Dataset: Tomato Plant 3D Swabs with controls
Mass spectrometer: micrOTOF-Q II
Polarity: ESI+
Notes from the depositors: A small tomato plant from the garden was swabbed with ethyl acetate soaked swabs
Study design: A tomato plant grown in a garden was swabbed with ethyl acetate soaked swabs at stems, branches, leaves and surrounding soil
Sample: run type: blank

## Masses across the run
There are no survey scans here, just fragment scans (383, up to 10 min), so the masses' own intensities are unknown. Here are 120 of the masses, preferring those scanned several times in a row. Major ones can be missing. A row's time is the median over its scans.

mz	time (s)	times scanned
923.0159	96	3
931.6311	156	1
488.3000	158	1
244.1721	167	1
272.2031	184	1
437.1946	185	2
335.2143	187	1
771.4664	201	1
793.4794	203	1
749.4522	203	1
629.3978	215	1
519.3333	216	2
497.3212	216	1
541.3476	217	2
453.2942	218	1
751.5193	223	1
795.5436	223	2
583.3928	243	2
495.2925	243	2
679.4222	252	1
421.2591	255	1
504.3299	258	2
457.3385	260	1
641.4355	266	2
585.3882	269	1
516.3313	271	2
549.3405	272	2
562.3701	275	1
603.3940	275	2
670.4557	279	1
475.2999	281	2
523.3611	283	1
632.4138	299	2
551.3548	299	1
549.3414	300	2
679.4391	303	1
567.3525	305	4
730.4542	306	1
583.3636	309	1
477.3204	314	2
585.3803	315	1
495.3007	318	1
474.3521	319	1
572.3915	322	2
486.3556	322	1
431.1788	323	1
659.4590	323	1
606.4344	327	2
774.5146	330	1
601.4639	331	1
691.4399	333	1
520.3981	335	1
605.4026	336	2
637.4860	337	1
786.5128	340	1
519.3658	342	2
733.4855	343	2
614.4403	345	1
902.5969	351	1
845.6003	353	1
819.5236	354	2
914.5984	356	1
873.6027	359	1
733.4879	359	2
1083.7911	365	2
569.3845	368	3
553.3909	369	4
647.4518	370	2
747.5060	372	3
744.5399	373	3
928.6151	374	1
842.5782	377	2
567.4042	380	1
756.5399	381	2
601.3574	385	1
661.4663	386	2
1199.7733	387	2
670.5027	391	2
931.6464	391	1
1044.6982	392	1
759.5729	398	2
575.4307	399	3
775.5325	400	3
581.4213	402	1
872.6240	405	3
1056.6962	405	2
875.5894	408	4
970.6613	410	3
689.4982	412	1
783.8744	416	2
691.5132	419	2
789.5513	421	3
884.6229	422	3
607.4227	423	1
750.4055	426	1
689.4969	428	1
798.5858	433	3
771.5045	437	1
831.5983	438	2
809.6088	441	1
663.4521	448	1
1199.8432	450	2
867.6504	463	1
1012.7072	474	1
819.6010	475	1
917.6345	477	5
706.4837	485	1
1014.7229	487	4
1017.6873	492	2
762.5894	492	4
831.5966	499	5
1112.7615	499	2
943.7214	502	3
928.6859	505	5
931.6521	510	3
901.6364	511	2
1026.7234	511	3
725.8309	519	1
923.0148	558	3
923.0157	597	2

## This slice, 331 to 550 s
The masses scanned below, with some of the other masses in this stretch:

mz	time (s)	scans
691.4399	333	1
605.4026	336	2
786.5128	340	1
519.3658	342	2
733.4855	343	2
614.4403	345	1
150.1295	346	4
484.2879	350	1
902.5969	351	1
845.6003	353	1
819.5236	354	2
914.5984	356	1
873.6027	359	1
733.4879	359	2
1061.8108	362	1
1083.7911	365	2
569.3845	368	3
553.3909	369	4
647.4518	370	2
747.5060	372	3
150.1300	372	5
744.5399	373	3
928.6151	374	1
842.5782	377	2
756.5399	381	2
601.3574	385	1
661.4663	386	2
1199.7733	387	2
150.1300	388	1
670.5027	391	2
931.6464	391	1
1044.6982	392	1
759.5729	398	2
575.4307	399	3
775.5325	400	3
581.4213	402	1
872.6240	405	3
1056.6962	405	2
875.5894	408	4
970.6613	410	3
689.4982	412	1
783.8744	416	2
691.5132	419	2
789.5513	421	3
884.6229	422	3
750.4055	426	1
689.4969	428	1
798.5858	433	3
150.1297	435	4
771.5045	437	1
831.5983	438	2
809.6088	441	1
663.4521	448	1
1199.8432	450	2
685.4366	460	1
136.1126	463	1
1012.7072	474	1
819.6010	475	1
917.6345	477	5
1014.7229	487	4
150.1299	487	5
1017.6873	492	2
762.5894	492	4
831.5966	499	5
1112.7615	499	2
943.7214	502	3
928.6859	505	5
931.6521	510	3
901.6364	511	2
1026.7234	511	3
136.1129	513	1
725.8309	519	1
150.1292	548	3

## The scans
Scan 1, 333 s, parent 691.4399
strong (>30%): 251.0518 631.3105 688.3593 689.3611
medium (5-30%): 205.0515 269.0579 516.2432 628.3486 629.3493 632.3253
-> Best ion formula, uncertain: C37H64NaO10+. This scan alone may not settle the call. Some main peaks are unassigned, so the spectrum may be mixed.

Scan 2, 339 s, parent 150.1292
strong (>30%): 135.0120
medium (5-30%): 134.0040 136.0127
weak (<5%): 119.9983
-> Best ion formula, uncertain: C10H16N+. This scan alone may not settle the call.

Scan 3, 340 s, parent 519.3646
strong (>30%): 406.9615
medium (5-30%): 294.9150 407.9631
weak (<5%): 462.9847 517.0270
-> Best ion formula, uncertain: C29H52NaO6+. This scan alone may not settle the call.

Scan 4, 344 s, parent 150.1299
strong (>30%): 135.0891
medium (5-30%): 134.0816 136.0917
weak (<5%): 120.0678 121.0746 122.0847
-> Best ion formula, uncertain: C10H16N+. This scan alone may not settle the call.

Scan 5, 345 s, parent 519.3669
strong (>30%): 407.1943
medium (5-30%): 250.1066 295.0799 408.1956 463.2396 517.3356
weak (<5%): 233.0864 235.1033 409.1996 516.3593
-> Best ion formula, uncertain: C29H52NaO6+. This scan alone may not settle the call.

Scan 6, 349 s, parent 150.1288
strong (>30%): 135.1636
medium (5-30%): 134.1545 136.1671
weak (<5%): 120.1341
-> Best ion formula, uncertain: C10H16N+. This scan alone may not settle the call.

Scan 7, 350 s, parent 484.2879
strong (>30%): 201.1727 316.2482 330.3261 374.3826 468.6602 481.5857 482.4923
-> Best ion formula, uncertain: C25H42NO8+.

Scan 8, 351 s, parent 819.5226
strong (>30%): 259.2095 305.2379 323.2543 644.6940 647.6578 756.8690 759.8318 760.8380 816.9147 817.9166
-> Best ion formula, uncertain: C44H76NaO12+. This scan alone may not settle the call. Some main peaks are unassigned, so the spectrum may be mixed.

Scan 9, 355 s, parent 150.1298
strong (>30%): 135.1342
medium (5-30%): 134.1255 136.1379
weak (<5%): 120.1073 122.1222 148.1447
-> Best ion formula, uncertain: C10H16N+. This scan alone may not settle the call.

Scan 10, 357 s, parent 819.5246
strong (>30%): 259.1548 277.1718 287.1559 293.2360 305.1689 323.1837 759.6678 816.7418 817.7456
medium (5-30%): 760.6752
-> Best ion formula, uncertain: C44H76NaO12+. This scan alone may not settle the call.

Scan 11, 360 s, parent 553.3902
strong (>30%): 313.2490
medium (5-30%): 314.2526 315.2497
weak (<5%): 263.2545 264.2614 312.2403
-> Best ion formula, uncertain: C30H58NaO5S+. This scan alone may not settle the call.
Chance of each structure for C30H58O5S [M+Na]+: Didodecyl 3,3'-sulphinylbispropionate, CCCCCCCCCCCCOC(=O)CC[S+]([O-])CCC(=O)OCCCCCCCCCCCC, p=0.24 | not listed, p=0.76

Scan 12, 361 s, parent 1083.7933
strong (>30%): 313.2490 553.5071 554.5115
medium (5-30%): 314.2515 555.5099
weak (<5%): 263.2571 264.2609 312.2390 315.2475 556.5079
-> Best ion formula, uncertain: C60H116NaO10S2+. Another ion of the same compound would help confirm this. Some main peaks are unassigned, so the spectrum may be mixed.

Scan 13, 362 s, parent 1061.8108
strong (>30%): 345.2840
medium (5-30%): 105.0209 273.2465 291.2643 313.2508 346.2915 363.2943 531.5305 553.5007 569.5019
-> Best ion formula, uncertain: C60H117O10S2+. Another ion of the same compound would help confirm this.
Assigned peaks: m/z 313.2508 C22H33O+ | m/z 273.2465 C16H33O3+

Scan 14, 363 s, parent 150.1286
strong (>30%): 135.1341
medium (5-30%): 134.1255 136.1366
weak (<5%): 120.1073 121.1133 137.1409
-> Best ion formula, uncertain: C10H16N+. This scan alone may not settle the call.

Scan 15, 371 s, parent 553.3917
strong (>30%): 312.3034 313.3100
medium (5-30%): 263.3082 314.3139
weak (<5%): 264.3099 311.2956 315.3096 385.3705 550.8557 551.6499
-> Best ion formula, uncertain: C30H58NaO5S+. This scan alone may not settle the call.
Chance of each structure for C30H58O5S [M+Na]+: Didodecyl 3,3'-sulphinylbispropionate, CCCCCCCCCCCCOC(=O)CC[S+]([O-])CCC(=O)OCCCCCCCCCCCC, p=0.24 | not listed, p=0.76
Assigned peaks: m/z 315.3096 C20H43S+ | m/z 313.3100 C20H41O2+

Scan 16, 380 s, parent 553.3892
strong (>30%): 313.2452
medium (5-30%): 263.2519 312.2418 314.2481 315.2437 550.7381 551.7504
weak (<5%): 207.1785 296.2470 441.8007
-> Best ion formula, uncertain: C30H58NaO5S+. This scan alone may not settle the call. Some main peaks are unassigned, so the spectrum may be mixed.

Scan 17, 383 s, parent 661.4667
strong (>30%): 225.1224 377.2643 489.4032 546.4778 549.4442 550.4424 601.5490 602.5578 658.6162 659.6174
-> Best ion formula, uncertain: C37H66NaO8+. This scan alone may not settle the call.

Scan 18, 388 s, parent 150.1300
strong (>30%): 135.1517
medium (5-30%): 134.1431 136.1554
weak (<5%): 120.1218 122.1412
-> Best ion formula, uncertain: C10H16N+. This scan alone may not settle the call.

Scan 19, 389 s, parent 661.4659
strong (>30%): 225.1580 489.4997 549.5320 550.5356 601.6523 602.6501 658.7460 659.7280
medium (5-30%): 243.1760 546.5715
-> Best ion formula, uncertain: C37H66NaO8+. This scan alone may not settle the call.

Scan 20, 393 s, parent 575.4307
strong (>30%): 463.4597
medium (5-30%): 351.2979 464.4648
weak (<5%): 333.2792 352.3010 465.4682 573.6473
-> Best ion formula, uncertain: C33H60NaO6+. This scan alone may not settle the call.

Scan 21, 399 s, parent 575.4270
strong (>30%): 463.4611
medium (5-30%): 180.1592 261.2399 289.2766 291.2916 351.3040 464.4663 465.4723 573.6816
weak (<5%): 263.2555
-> Best ion formula, uncertain: C33H60NaO6+. This scan alone may not settle the call.

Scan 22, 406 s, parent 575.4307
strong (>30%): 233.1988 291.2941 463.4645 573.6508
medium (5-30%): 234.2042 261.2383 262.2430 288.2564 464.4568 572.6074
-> Best ion formula, uncertain: C33H60NaO6+. This scan alone may not settle the call. Some main peaks are unassigned, so the spectrum may be mixed.

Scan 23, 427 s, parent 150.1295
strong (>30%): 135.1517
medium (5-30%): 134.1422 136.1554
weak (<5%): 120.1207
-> Best ion formula, uncertain: C10H16N+. This scan alone may not settle the call.

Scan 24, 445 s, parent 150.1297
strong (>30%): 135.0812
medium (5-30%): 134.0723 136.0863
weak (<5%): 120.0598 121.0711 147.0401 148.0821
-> Best ion formula, uncertain: C10H16N+. This scan alone may not settle the call.

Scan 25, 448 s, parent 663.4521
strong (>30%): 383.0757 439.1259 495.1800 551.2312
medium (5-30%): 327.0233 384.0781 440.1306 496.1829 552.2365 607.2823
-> Best ion formula, uncertain: C42H64O4P+. This scan alone may not settle the call. Some main peaks are unassigned, so the spectrum may be mixed.

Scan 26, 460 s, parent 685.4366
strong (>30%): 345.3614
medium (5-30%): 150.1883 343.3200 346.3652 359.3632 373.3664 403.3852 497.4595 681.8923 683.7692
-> Best ion formula, uncertain: C42H63NaO4P+. Another ion of the same compound would help confirm this.

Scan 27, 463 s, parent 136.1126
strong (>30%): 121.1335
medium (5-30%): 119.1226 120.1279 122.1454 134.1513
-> The ion is C9H14N+. This scan alone may not settle the call.

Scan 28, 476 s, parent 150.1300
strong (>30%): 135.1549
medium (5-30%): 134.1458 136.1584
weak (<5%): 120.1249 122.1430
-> Best ion formula, uncertain: C10H16N+. This scan alone may not settle the call.

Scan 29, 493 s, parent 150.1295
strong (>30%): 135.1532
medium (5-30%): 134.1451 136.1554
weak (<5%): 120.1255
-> Best ion formula, uncertain: C10H16N+. This scan alone may not settle the call.

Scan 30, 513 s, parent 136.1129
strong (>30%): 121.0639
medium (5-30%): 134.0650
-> Best ion formula, uncertain: C9H14N+. This scan alone may not settle the call.

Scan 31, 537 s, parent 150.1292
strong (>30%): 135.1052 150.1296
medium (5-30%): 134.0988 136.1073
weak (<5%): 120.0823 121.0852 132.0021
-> Best ion formula, uncertain: C10H16N+. This scan alone may not settle the call.
Assigned peaks: m/z 150.1296 precursor | m/z 134.0988 C9H12N+ (loss of CH4) | m/z 120.0823 C8H10N+ (loss of C2H6)

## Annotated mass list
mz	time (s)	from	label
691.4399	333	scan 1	tentatively C37H64NaO10+ (the spectrum may be mixed)
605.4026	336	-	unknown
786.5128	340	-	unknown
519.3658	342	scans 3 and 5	tentatively C29H52NaO6+
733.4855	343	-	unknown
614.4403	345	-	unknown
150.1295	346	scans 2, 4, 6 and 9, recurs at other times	tentatively C10H16N+ (perhaps background, or a peak's tail)
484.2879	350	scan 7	tentatively C25H42NO8+
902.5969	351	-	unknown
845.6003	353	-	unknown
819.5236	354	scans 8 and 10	tentatively C44H76NaO12+ (the spectrum may be mixed)
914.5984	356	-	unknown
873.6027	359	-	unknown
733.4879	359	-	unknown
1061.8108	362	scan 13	tentatively C60H117O10S2+
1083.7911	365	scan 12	tentatively C60H116NaO10S2+ (the spectrum may be mixed)
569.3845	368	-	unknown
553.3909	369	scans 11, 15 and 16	tentatively C30H58NaO5S+
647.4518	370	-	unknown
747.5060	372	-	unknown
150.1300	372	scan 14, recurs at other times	tentatively C10H16N+ (perhaps background, or a peak's tail)
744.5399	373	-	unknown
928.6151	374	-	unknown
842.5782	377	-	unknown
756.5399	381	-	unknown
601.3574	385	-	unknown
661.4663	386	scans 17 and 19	tentatively C37H66NaO8+
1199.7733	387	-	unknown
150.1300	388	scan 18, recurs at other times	tentatively C10H16N+ (perhaps background, or a peak's tail)
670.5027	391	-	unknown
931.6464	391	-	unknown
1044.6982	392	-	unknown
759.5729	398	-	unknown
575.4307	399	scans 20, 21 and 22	tentatively C33H60NaO6+
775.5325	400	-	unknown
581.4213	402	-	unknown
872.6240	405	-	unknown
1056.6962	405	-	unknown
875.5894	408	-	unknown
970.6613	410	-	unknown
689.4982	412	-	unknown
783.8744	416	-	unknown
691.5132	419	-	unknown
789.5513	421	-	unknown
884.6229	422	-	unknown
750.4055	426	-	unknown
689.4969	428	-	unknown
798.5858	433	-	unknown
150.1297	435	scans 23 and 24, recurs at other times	tentatively C10H16N+ (perhaps background, or a peak's tail)
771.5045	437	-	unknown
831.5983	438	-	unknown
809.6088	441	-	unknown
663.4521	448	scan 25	tentatively C42H64O4P+ (the spectrum may be mixed)
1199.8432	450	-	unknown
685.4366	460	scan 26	tentatively C42H63NaO4P+
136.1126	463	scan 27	probably C9H14N+
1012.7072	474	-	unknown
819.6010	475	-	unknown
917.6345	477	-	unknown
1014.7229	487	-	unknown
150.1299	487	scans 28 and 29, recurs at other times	tentatively C10H16N+ (perhaps background, or a peak's tail)
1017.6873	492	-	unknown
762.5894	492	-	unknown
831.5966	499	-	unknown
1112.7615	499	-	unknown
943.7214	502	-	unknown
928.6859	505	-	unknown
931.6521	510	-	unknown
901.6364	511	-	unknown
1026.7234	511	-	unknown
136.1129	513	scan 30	tentatively C9H14N+
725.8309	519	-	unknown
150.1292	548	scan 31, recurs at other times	tentatively C10H16N+ (perhaps background, or a peak's tail)